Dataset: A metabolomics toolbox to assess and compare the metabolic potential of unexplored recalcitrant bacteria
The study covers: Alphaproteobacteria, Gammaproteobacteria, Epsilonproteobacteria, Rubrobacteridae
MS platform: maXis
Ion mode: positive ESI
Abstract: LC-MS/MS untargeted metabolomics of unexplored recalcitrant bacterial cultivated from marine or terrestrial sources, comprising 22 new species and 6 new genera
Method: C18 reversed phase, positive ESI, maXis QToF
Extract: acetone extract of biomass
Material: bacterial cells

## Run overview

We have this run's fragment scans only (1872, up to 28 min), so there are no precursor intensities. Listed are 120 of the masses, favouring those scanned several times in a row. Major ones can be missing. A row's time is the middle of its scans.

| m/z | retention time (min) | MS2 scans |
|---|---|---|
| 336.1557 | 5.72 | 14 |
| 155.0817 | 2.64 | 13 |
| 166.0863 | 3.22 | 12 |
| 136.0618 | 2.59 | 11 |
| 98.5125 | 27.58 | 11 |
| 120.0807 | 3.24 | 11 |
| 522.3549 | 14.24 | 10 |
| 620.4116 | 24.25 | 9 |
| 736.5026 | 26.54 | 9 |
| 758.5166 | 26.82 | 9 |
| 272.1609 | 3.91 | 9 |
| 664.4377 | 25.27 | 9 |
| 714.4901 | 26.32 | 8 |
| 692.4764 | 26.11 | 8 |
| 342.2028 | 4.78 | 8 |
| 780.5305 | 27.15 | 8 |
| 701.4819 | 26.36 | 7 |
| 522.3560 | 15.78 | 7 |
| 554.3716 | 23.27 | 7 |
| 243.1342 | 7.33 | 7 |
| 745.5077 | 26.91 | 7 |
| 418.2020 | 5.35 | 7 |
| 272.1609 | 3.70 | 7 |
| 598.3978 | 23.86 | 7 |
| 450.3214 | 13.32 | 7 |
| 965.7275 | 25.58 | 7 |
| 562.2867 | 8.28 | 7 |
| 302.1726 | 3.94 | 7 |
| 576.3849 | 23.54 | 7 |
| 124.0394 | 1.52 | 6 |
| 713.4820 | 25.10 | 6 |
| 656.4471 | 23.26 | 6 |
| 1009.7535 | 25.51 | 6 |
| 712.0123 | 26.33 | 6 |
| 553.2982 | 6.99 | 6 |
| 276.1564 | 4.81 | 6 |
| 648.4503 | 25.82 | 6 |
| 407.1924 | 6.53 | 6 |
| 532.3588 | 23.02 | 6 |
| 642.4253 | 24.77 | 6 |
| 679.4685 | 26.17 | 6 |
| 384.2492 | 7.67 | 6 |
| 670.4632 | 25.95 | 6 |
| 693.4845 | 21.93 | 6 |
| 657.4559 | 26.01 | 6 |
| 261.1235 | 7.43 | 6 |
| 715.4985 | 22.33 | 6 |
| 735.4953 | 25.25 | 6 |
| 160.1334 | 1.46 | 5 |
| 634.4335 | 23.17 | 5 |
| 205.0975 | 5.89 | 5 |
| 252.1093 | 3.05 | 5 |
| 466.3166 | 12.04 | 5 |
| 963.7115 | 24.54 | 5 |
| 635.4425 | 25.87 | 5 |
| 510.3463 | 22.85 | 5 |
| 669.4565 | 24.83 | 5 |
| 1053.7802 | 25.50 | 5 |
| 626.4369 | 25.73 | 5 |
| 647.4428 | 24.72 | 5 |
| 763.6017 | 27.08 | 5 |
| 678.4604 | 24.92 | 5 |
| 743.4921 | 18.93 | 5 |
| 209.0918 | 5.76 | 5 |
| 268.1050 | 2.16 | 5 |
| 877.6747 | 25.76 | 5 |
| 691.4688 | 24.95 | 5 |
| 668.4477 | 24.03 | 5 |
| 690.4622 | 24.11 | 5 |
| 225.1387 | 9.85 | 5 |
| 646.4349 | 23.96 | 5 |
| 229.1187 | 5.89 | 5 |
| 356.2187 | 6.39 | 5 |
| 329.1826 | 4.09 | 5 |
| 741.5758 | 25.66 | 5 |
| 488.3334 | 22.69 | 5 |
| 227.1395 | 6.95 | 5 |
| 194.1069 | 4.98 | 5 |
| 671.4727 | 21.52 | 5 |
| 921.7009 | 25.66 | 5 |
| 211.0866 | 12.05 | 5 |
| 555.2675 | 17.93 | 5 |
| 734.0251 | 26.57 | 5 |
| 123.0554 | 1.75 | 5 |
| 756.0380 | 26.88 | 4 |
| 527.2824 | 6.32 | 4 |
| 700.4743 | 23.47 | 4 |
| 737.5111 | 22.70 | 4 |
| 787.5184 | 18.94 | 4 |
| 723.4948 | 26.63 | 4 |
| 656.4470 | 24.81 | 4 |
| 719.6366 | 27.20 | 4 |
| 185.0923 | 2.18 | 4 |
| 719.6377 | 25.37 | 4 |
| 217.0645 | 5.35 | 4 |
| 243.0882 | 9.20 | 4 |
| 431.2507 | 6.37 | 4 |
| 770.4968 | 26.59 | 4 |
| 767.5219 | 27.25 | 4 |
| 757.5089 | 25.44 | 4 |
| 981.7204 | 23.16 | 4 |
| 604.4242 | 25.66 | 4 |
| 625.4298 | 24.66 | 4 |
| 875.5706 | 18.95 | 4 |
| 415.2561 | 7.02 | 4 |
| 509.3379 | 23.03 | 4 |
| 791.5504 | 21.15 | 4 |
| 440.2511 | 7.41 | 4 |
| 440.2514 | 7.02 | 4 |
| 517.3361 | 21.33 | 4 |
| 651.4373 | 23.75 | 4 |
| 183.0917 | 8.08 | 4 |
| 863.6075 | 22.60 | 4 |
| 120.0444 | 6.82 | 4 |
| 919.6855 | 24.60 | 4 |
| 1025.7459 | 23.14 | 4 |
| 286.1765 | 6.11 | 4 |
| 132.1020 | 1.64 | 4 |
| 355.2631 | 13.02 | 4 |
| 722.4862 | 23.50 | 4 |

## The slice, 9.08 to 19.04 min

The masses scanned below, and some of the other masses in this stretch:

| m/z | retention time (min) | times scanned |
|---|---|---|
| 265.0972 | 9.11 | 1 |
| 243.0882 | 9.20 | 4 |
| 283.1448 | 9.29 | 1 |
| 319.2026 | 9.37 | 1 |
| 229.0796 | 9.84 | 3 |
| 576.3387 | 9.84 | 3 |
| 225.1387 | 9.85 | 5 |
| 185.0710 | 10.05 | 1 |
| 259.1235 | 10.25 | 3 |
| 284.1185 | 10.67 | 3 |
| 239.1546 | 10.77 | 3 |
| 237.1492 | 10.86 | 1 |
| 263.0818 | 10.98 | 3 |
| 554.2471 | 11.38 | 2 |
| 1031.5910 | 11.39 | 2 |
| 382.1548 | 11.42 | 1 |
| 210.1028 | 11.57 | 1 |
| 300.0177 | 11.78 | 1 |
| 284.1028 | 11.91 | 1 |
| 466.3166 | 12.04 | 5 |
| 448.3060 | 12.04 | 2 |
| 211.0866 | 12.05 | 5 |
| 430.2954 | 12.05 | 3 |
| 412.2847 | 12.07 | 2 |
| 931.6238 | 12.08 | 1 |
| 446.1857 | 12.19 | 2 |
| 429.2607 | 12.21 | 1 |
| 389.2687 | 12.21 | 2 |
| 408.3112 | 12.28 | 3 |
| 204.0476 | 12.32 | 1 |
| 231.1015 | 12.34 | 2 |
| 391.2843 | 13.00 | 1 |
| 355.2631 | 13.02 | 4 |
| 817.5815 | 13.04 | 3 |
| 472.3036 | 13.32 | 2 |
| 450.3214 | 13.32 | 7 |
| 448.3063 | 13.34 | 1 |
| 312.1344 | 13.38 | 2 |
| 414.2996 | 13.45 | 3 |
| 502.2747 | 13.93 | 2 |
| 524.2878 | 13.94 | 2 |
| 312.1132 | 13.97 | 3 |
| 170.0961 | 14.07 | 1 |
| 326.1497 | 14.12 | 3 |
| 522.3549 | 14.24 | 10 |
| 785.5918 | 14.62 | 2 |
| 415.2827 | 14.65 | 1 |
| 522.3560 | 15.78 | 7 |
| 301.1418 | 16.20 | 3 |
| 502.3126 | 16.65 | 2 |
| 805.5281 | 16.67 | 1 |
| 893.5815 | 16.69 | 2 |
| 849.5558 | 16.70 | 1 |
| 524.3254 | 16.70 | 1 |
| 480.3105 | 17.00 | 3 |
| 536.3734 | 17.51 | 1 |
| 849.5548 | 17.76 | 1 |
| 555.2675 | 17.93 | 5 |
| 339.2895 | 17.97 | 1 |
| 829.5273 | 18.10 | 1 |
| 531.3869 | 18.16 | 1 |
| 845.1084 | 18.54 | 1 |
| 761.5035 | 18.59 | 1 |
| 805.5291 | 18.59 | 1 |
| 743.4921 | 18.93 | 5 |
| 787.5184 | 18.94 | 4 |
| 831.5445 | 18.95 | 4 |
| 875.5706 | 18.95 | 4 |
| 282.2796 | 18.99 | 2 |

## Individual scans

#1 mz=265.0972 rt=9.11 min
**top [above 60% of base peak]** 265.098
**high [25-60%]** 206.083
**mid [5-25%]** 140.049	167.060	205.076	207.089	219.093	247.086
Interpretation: [M+H]+ of C16H12N2O2, probably Perlolyrine, OCc1ccc(-c2nccc3c2[nH]c2ccccc23)o1. (p = 0.77).
Possible structures for C16H12N2O2 [M+H]+ (probability): 77% Perlolyrine, OCc1ccc(-c2nccc3c2[nH]c2ccccc23)o1 | 3% [2-(9H-pyrido[3,4-b]indol-1-yl)furan-3-yl]methanol, OCc1ccoc1-c1nccc2c1[nH]c1ccccc12 | 20% none of these
Peak formulas, by exact mass: 140.049 C10H6N+ | 167.060 C11H7N2+ (*c1nccc2c1[nH]c1ccccc12) | 205.076 C14H9N2+ loss of C2H4O2 | 219.093 C15H11N2+ loss of CH2O2 | 247.086 C16H11N2O+ loss of H2O | 265.098 C16H13N2O2+ precursor

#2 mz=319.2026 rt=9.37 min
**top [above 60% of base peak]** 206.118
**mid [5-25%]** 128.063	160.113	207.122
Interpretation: Ion C18H27N2O3+, likely [M+H]+ of C18H26N2O3; structure open. (p = 0.90). Class: Carboxylic acids and derivatives.
Possible structures for C18H26N2O3 [M+H]+ (probability): 10% CC(C)CC1NC(C)(C)N(C(Cc2ccccc2)C(=O)O)C1=O (in silico) | 90% none of these
Peak formulas, by exact mass: 160.113 C11H14N+ | 206.118 C12H16NO2+

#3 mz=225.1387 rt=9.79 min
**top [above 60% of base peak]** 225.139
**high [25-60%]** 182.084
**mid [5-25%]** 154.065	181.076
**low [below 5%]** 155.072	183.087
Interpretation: [M+H]+ of C15H16N2; a weak lead is 1-butyl-9H-pyrido[3,4-b]indole, CCCCc1nccc2c1[nH]c1ccccc12 or something close to it. (p = 0.51).
Peak formulas, by exact mass: 154.065 C11H8N+ loss of C4H9N | 181.076 C12H9N2+ loss of C3H8 | 225.139 C15H17N2+ precursor

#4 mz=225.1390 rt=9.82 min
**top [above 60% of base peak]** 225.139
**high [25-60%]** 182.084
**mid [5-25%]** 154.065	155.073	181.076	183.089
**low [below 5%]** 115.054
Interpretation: [M+H]+ of C15H16N2; a weak lead is 1-butyl-9H-pyrido[3,4-b]indole, CCCCc1nccc2c1[nH]c1ccccc12 or something close to it. (p = 0.51).
Peak formulas, by exact mass: 115.054 C9H7+ | 154.065 C11H8N+ loss of C4H9N | 181.076 C12H9N2+ loss of C3H8 | 225.139 C15H17N2+ precursor

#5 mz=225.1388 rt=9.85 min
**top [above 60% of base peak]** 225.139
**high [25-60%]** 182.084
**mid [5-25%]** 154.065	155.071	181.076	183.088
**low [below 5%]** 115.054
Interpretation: [M+H]+ of C15H16N2; a weak lead is 1-butyl-9H-pyrido[3,4-b]indole, CCCCc1nccc2c1[nH]c1ccccc12 or something close to it. (p = 0.51).
Peak formulas, by exact mass: 115.054 C9H7+ | 154.065 C11H8N+ loss of C4H9N | 181.076 C12H9N2+ loss of C3H8 | 225.139 C15H17N2+ precursor

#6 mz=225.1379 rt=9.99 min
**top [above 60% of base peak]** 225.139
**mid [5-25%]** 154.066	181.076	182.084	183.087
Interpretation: [M+H]+ of C15H16N2; a weak lead is 1-butyl-9H-pyrido[3,4-b]indole, CCCCc1nccc2c1[nH]c1ccccc12 or something close to it. (p = 0.51).
Peak formulas, by exact mass: 154.066 C11H8N+ loss of C4H9N | 181.076 C12H9N2+ loss of C3H8 | 225.139 C15H17N2+ precursor

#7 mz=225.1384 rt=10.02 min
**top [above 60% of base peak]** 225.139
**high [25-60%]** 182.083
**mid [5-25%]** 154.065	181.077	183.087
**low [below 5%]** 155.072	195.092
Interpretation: [M+H]+ of C15H16N2; a weak lead is 1-butyl-9H-pyrido[3,4-b]indole, CCCCc1nccc2c1[nH]c1ccccc12 or something close to it. (p = 0.51).
Peak formulas, by exact mass: 154.065 C11H8N+ loss of C4H9N | 181.077 C12H9N2+ loss of C3H8 | 195.092 C13H11N2+ loss of C2H6 | 225.139 C15H17N2+ precursor

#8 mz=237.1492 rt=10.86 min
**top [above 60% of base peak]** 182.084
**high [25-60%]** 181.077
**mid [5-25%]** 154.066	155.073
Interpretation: Likely calcium adduct ion: CaC8H25N2O3+. (p = 0.64)

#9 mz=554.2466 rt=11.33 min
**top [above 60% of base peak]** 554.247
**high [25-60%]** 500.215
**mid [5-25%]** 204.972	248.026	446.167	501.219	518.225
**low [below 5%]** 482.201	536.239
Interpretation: Mass differences fit 2 H2O to 518.225, 3 H2O to 500.215. Formula candidates: C27H37N3NaO8+, score 0.09. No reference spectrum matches.

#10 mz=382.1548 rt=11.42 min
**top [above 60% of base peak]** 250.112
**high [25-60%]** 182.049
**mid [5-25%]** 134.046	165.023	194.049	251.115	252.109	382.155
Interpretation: [M+H]+ of C16H23N5O4S, probably CSc1nc(NCC=C(C)C)c2ncn(C3OC(CO)C(O)C3O)c2n1. (p = 0.77).
Possible structures for C16H23N5O4S [M+H]+ (probability): 77% CSc1nc(NCC=C(C)C)c2ncn(C3OC(CO)C(O)C3O)c2n1 | 23% none of these
Peak formulas, by exact mass: 134.046 C5H4N5+ | 250.112 C11H16N5S+ (*n1cnc2c(NCC=C(C)C)nc(SC)nc21) | 252.109 C10H14N5O3+ | 382.155 C16H24N5O4S+ precursor

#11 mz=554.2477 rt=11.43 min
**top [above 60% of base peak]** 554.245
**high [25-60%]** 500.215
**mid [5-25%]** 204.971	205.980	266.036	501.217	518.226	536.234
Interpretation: Mass differences fit H2O to 536.234, 2 H2O to 518.226, 3 H2O to 500.215. Formula candidates: C27H37N3NaO8+, score 0.10. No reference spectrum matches.

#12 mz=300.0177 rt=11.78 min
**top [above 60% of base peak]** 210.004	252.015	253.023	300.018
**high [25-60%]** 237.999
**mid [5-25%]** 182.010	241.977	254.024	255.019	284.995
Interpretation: Mass differences fit CH4S to 252.015. Formula candidates: C11H10NO7S+, score 0.82. If right, neutral C11H9NO7S, [M+H]+. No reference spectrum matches.

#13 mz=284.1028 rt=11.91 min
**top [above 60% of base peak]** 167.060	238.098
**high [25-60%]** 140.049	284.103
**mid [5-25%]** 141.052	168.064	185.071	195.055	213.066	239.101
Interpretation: Tentatively 2-(9H-pyrido[3,4-b]indole-3-carbonylamino)propanoic acid, CC(NC(=O)c1cc2c(cn1)[nH]c1ccccc12)C(=O)O (C15H13N3O3, [M+H]+). (p = 0.64).
Possible structures for C15H13N3O3 [M+H]+ (probability): 64% 2-(9H-pyrido[3,4-b]indole-3-carbonylamino)propanoic acid, CC(NC(=O)c1cc2c(cn1)[nH]c1ccccc12)C(=O)O | 5% CC(NC(=O)c1nccc2c1[nH]c1ccccc12)C(=O)O (in silico) | 31% none of these
Peak formulas, by exact mass: 140.049 C10H6N+ | 167.060 C11H7N2+ | 185.071 C11H9N2O+ loss of C4H5NO2 | 195.055 C12H7N2O+ loss of C3H7NO2 | 213.066 C12H9N2O2+ loss of C3H5NO | 238.098 C14H12N3O+ loss of CH2O2 | 284.103 C15H14N3O3+ precursor

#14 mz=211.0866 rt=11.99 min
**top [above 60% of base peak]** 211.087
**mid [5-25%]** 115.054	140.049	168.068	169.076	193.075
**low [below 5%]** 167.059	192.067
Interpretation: [M+H]+ of C13H10N2O; a weak lead is 1-acetyl beta carboline, CC(=O)c1nccc2c1[nH]c1ccccc12 or something close to it. (p = 0.58).
Possible structures for C13H10N2O [M+H]+ (probability): 48% 1-acetyl beta carboline, CC(=O)c1nccc2c1[nH]c1ccccc12 | 6% 1-(1H-perimidin-2-yl)ethanone, CC(=O)C1=Nc2cccc3cccc(c23)N1 | 3% 1-(9H-pyrido[3,4-b]indol-4-yl)ethanone, CC(=O)c1cncc2[nH]c3ccccc3c12 | 43% none of these
Peak formulas, by exact mass: 115.054 C9H7+ loss of C4H4N2O | 140.049 C10H6N+ loss of C3H5NO | 167.059 C11H7N2+ loss of C2H4O | 169.076 C11H9N2+ loss of C2H2O | 193.075 C13H9N2+ loss of H2O | 211.087 C13H11N2O+ precursor

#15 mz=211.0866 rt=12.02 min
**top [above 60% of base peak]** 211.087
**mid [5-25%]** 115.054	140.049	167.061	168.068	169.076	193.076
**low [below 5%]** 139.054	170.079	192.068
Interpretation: [M+H]+ of C13H10N2O; a weak lead is 1-acetyl beta carboline, CC(=O)c1nccc2c1[nH]c1ccccc12 or something close to it. (p = 0.58).
Possible structures for C13H10N2O [M+H]+ (probability): 48% 1-acetyl beta carboline, CC(=O)c1nccc2c1[nH]c1ccccc12 | 6% 1-(1H-perimidin-2-yl)ethanone, CC(=O)C1=Nc2cccc3cccc(c23)N1 | 3% 1-(9H-pyrido[3,4-b]indol-4-yl)ethanone, CC(=O)c1cncc2[nH]c3ccccc3c12 | 43% none of these
Peak formulas, by exact mass: 115.054 C9H7+ loss of C4H4N2O | 139.054 C11H7+ loss of C2H4N2O | 140.049 C10H6N+ loss of C3H5NO | 167.061 C11H7N2+ loss of C2H4O | 169.076 C11H9N2+ loss of C2H2O | 193.076 C13H9N2+ loss of H2O | 211.087 C13H11N2O+ precursor

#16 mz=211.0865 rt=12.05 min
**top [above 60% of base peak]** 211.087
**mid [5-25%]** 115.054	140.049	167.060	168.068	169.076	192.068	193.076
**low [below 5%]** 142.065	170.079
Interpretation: [M+H]+ of C13H10N2O; a weak lead is 1-acetyl beta carboline, CC(=O)c1nccc2c1[nH]c1ccccc12 or something close to it. (p = 0.58).
Possible structures for C13H10N2O [M+H]+ (probability): 48% 1-acetyl beta carboline, CC(=O)c1nccc2c1[nH]c1ccccc12 | 6% 1-(1H-perimidin-2-yl)ethanone, CC(=O)C1=Nc2cccc3cccc(c23)N1 | 3% 1-(9H-pyrido[3,4-b]indol-4-yl)ethanone, CC(=O)c1cncc2[nH]c3ccccc3c12 | 43% none of these
Peak formulas, by exact mass: 115.054 C9H7+ loss of C4H4N2O | 140.049 C10H6N+ loss of C3H5NO | 142.065 C10H8N+ loss of C3H3NO | 167.060 C11H7N2+ loss of C2H4O | 169.076 C11H9N2+ loss of C2H2O | 193.076 C13H9N2+ loss of H2O | 211.087 C13H11N2O+ precursor

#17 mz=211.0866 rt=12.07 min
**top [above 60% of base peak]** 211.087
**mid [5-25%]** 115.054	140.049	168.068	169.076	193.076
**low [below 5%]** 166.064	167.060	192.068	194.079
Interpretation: [M+H]+ of C13H10N2O; a weak lead is 1-acetyl beta carboline, CC(=O)c1nccc2c1[nH]c1ccccc12 or something close to it. (p = 0.58).
Possible structures for C13H10N2O [M+H]+ (probability): 48% 1-acetyl beta carboline, CC(=O)c1nccc2c1[nH]c1ccccc12 | 6% 1-(1H-perimidin-2-yl)ethanone, CC(=O)C1=Nc2cccc3cccc(c23)N1 | 3% 1-(9H-pyrido[3,4-b]indol-4-yl)ethanone, CC(=O)c1cncc2[nH]c3ccccc3c12 | 43% none of these
Peak formulas, by exact mass: 115.054 C9H7+ loss of C4H4N2O | 140.049 C10H6N+ loss of C3H5NO | 166.064 C12H8N+ loss of CH3NO | 167.060 C11H7N2+ loss of C2H4O | 169.076 C11H9N2+ loss of C2H2O | 193.076 C13H9N2+ loss of H2O | 211.087 C13H11N2O+ precursor

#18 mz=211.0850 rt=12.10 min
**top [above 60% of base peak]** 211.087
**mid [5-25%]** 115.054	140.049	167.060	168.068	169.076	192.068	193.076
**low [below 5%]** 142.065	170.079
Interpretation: Ion C13H11N2O+, likely [M+H]+ of C13H10N2O; structure open. (p = 0.89).
Peak formulas, by exact mass: 115.054 C9H7+ loss of C4H4N2O | 140.049 C10H6N+ loss of C3H5NO | 142.065 C10H8N+ loss of C3H3NO | 167.060 C11H7N2+ loss of C2H4O | 169.076 C11H9N2+ loss of C2H2O | 193.076 C13H9N2+ loss of H2O | 211.087 C13H11N2O+ precursor

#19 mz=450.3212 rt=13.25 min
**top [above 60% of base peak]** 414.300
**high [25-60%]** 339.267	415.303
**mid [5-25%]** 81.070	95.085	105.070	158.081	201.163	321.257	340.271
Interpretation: Tentatively glycodeoxycholic acid, CC(CCC(=O)NCC(=O)O)C1CCC2C3CCC4CC(O)CCC4(C)C3CC(O)C12C (C26H43NO5, [M+H]+). (p = 0.66).
Possible structures for C26H43NO5 [M+H]+ (probability): 66% glycodeoxycholic acid, CC(CCC(=O)NCC(=O)O)C1CCC2C3CCC4CC(O)CCC4(C)C3CC(O)C12C | 5% Glycoursodeoxycholic acid, CC(CCC(=O)NCC(=O)O)C1CCC2C3C(O)CC4CC(O)CCC4(C)C3CCC12C | 29% none of these
Peak formulas, by exact mass: 81.070 C6H9+ | 95.085 C7H11+ | 105.070 C8H9+ | 158.081 C7H12NO3+ | 201.163 C15H21+ | 321.257 C24H33+ | 339.267 C24H35O+ | 414.300 C26H40NO3+ loss of 2 H2O

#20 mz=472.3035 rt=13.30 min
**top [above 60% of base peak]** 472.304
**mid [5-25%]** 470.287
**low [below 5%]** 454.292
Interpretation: Comes out with scan 19, and the two masses fit one molecule, C26H43NO5, as [M+H]+ there and [M+Na]+ here. The ion is then C26H43NNaO5+.

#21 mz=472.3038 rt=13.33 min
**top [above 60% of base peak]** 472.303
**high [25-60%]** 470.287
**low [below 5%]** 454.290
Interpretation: Elutes with scan 19, and the two masses fit one molecule, C26H43NO5, as [M+H]+ there and [M+Na]+ here. So this ion is probably C26H43NNaO5+.

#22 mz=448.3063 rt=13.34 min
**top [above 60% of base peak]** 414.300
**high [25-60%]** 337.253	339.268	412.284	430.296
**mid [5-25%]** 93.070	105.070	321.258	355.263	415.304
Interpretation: Ion formula C26H42NO5+; adduct and structure open. (p = 1.00). Class: Steroids and steroid derivatives.
Peak formulas, by exact mass: 93.070 C7H9+ | 105.070 C8H9+ | 321.258 C24H33+ | 337.253 C24H33O+ | 339.268 C24H35O+ | 355.263 C24H35O2+ loss of C2H7NO3 | 412.284 C26H38NO3+ loss of 2 H2O | 430.296 C26H40NO4+ loss of H2O

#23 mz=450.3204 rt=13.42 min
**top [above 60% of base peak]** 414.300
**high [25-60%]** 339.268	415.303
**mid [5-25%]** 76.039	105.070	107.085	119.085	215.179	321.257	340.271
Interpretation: Glycoursodeoxycholic acid, CC(CCC(=O)NCC(=O)O)C1CCC2C3C(O)CC4CC(O)CCC4(C)C3CCC12C or a close isomer (C26H43NO5, [M+H]+). (p = 0.91). Class: Steroids and steroid derivatives. A better scan would help confirm this.
Possible structures for C26H43NO5 [M+H]+ (probability): 25% Glycoursodeoxycholic acid, CC(CCC(=O)NCC(=O)O)C1CCC2C3C(O)CC4CC(O)CCC4(C)C3CCC12C | 13% Glycohyodeoxycholic acid, CC(CCC(=O)NCC(=O)O)C1CCC2C3CC(O)C4CC(O)CCC4(C)C3CCC12C | 11% glycodeoxycholic acid, CC(CCC(=O)NCC(=O)O)C1CCC2C3CCC4CC(O)CCC4(C)C3CC(O)C12C | 51% none of these
Peak formulas, by exact mass: 76.039 C2H6NO2+ | 105.070 C8H9+ | 107.085 C8H11+ | 119.085 C9H11+ | 215.179 C16H23+ | 321.257 C24H33+ | 339.268 C24H35O+ | 414.300 C26H40NO3+ loss of 2 H2O

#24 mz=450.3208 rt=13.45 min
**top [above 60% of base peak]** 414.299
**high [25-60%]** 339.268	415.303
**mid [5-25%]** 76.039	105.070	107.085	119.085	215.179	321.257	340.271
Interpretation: [M+H]+ of C26H43NO5; probably Glycoursodeoxycholic acid, CC(CCC(=O)NCC(=O)O)C1CCC2C3C(O)CC4CC(O)CCC4(C)C3CCC12C or a near isomer. (p = 0.89). Class: Steroids and steroid derivatives. A better scan would help confirm this.
Possible structures for C26H43NO5 [M+H]+ (probability): 22% Glycoursodeoxycholic acid, CC(CCC(=O)NCC(=O)O)C1CCC2C3C(O)CC4CC(O)CCC4(C)C3CCC12C | 11% Glycohyodeoxycholic acid, CC(CCC(=O)NCC(=O)O)C1CCC2C3CC(O)C4CC(O)CCC4(C)C3CCC12C | 10% glycodeoxycholic acid, CC(CCC(=O)NCC(=O)O)C1CCC2C3CCC4CC(O)CCC4(C)C3CC(O)C12C | 57% none of these
Peak formulas, by exact mass: 76.039 C2H6NO2+ | 105.070 C8H9+ | 107.085 C8H11+ | 119.085 C9H11+ | 215.179 C16H23+ | 321.257 C24H33+ | 339.268 C24H35O+ | 414.299 C26H40NO3+ loss of 2 H2O

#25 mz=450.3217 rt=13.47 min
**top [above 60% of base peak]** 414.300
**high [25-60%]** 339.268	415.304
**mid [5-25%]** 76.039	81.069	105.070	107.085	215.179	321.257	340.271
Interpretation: Glycoursodeoxycholic acid, CC(CCC(=O)NCC(=O)O)C1CCC2C3C(O)CC4CC(O)CCC4(C)C3CCC12C or a close isomer (C26H43NO5, [M+H]+). (p = 0.93). Class: Steroids and steroid derivatives. A better scan would help confirm this.
Possible structures for C26H43NO5 [M+H]+ (probability): 25% Glycoursodeoxycholic acid, CC(CCC(=O)NCC(=O)O)C1CCC2C3C(O)CC4CC(O)CCC4(C)C3CCC12C | 13% Glycohyodeoxycholic acid, CC(CCC(=O)NCC(=O)O)C1CCC2C3CC(O)C4CC(O)CCC4(C)C3CCC12C | 11% glycodeoxycholic acid, CC(CCC(=O)NCC(=O)O)C1CCC2C3CCC4CC(O)CCC4(C)C3CC(O)C12C | 51% none of these
Peak formulas, by exact mass: 76.039 C2H6NO2+ | 81.069 C6H9+ | 105.070 C8H9+ | 107.085 C8H11+ | 215.179 C16H23+ | 321.257 C24H33+ | 339.268 C24H35O+ | 414.300 C26H40NO3+ loss of 2 H2O

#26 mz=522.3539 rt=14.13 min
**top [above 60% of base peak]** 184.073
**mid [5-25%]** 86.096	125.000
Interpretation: Ion formula C26H53NO7P+; adduct and structure open. (p = 1.00). Class: Glycerophospholipids.
Peak formulas, by exact mass: 86.096 C5H12N+ | 125.000 C2H6O4P+ | 184.073 C5H15NO4P+

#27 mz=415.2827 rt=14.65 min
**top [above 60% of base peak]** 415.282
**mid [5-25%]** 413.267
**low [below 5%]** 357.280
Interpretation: Ion formula C24H40NaO4+; adduct and structure open.

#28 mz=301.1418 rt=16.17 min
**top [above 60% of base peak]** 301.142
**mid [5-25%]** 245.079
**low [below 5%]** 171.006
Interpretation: Ion C16H22NaO4+, likely [M+Na]+ of C16H22O4; structure open. (p = 0.83).
Possible structures for C16H22O4 [M+Na]+ (probability): 18% Dibutyl phthalate, CCCCOC(=O)c1ccccc1C(=O)OCCCC | 6% Diisobutyl phthalate, CC(C)COC(=O)c1ccccc1C(=O)OCC(C)C | 76% none of these
Peak formulas, by exact mass: 245.079 C12H14NaO4+ loss of C4H8 | 301.142 C16H22NaO4+ precursor

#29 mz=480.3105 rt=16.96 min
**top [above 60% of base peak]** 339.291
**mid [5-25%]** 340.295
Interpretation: Ion formula C23H47NO7P+; adduct and structure open. (p = 0.91). Class: Glycerophospholipids. A better scan would help confirm this.
Peak formulas, by exact mass: 339.291 C21H39O3+

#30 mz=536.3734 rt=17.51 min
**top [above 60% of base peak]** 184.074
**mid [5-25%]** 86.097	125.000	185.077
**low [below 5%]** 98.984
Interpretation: Ion C27H55NO7P+, likely [M+H]+ of C27H54NO7P; structure open. (p = 0.82). Class: Glycerophospholipids.
Peak formulas, by exact mass: 86.097 C5H12N+ | 125.000 C2H6O4P+ | 184.074 C5H15NO4P+

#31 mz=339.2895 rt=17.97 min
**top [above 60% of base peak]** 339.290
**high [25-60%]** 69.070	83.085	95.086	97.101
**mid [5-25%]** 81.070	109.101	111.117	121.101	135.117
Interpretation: Ion C21H39O3+, likely [M+H-H2O]+ of C21H40O4; structure open. (p = 0.96). Class: Glycerolipids.
Peak formulas, by exact mass: 69.070 C5H9+ | 81.070 C6H9+ | 83.085 C6H11+ | 95.086 C7H11+ | 97.101 C7H13+ | 109.101 C8H13+ | 111.117 C8H15+ | 121.101 C9H13+ | 135.117 C10H15+ | 339.290 C21H39O3+ precursor

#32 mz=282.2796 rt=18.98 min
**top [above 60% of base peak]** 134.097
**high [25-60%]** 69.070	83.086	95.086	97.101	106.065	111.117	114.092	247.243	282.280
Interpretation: Ion formula C18H36NO+; adduct and structure open. (p = 1.00). Class: Fatty Acyls.
Peak formulas, by exact mass: 69.070 C5H9+ | 83.086 C6H11+ | 95.086 C7H11+ | 97.101 C7H13+ | 111.117 C8H15+ | 114.092 C6H12NO+ | 247.243 C18H31+ loss of H2O + NH3 | 282.280 C18H36NO+ precursor

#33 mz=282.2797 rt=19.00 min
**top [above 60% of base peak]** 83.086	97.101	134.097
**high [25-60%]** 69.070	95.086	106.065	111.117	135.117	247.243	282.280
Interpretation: Ion formula C18H36NO+; adduct and structure open. (p = 1.00). Class: Fatty Acyls.
Peak formulas, by exact mass: 69.070 C5H9+ | 83.086 C6H11+ | 95.086 C7H11+ | 97.101 C7H13+ | 111.117 C8H15+ | 135.117 C10H15+ | 247.243 C18H31+ loss of H2O + NH3 | 282.280 C18H36NO+ precursor

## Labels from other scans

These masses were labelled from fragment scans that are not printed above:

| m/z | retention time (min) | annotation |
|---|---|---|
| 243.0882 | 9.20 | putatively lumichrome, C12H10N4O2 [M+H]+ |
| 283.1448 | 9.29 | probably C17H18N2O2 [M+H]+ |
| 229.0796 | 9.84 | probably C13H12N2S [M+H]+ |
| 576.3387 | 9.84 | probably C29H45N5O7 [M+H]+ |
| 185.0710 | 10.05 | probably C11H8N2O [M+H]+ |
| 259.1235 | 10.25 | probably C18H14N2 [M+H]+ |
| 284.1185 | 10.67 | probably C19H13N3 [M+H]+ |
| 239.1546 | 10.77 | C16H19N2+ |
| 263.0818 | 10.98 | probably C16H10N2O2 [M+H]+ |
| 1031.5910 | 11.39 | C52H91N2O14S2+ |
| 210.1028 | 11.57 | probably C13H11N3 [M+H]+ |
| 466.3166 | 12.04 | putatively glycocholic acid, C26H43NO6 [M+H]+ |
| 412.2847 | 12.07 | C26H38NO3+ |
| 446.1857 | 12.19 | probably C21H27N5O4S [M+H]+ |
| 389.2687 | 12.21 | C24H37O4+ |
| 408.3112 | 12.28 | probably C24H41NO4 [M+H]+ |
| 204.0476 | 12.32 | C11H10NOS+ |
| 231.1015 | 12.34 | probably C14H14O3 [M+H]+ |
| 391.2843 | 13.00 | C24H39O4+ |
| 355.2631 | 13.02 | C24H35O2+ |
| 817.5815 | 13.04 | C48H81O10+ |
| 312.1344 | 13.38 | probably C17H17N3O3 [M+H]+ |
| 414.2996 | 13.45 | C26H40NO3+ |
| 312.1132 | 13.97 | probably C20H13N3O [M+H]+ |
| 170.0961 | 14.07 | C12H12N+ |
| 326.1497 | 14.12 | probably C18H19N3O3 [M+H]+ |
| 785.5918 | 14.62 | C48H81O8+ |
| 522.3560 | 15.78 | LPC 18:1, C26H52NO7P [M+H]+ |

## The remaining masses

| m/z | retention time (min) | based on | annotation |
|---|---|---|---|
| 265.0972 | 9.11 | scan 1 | likely Perlolyrine, C16H12N2O2 [M+H]+ |
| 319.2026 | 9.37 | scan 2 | probably C18H26N2O3 [M+H]+ |
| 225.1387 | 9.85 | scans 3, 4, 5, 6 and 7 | tentatively 1-butyl-9H-pyrido[3,4-b]indole or an isomer, C15H16N2 [M+H]+ |
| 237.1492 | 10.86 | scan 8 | probably a calcium adduct ion |
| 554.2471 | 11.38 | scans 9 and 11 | unknown |
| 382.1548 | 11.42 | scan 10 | likely CSc1nc(NCC=C(C)C)c2ncn(C3OC(CO)C(O)C3O)c2n1, C16H23N5O4S [M+H]+ |
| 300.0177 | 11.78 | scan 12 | unknown |
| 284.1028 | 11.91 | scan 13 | tentatively 2-(9H-pyrido[3,4-b]indole-3-carbonylamino)propanoic acid, C15H13N3O3 [M+H]+ |
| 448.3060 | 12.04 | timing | probably [M+H-H2O]+ of the molecule that gives 466.3166 (putatively glycocholic acid) |
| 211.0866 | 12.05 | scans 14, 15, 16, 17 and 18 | tentatively 1-acetyl beta carboline or an isomer, C13H10N2O [M+H]+ |
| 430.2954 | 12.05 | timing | probably [M+H-2H2O]+ of the molecule that gives 466.3166 (putatively glycocholic acid) |
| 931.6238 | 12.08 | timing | probably [2M+H]+ of the molecule that gives 466.3166 (putatively glycocholic acid) |
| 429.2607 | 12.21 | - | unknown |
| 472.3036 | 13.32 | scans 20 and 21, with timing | probably [M+Na]+ of the molecule that gives 450.3214 (likely Glycoursodeoxycholic acid or an isomer) |
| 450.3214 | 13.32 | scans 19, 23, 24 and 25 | likely Glycoursodeoxycholic acid or an isomer, C26H43NO5 [M+H]+ |
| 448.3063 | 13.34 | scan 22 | C26H42NO5+ |
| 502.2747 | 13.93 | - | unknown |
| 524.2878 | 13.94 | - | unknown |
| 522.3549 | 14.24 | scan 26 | C26H53NO7P+ |
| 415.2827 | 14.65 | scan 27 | probably C24H40NaO4+ |
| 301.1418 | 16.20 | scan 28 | probably C16H22O4 [M+Na]+ |
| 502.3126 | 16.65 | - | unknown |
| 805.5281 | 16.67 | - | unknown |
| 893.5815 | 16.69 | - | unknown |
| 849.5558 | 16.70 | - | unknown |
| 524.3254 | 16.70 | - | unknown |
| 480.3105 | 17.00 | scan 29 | probably C23H47NO7P+ |
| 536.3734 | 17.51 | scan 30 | probably C27H54NO7P [M+H]+ |
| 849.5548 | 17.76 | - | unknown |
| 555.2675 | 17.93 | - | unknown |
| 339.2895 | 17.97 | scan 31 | probably C21H40O4 [M+H-H2O]+ |
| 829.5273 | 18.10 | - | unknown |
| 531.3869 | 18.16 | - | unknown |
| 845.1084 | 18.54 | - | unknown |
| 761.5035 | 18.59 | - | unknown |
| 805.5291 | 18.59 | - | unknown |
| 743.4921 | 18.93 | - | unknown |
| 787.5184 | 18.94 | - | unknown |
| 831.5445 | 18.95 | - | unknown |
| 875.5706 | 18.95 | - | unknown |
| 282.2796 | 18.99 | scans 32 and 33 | C18H36NO+ |

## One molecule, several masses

- At 12.04 min, 4 masses probably come from one molecule, putatively glycocholic acid (C26H43NO6): 466.3166 [M+H]+, 448.3060 [M+H-H2O]+, 430.2954 [M+H-2H2O]+ and 931.6238 [2M+H]+.
- At 13.32 min, 2 masses probably come from one molecule, likely Glycoursodeoxycholic acid or an isomer (C26H43NO5): 450.3214 [M+H]+ and 472.3036 [M+Na]+.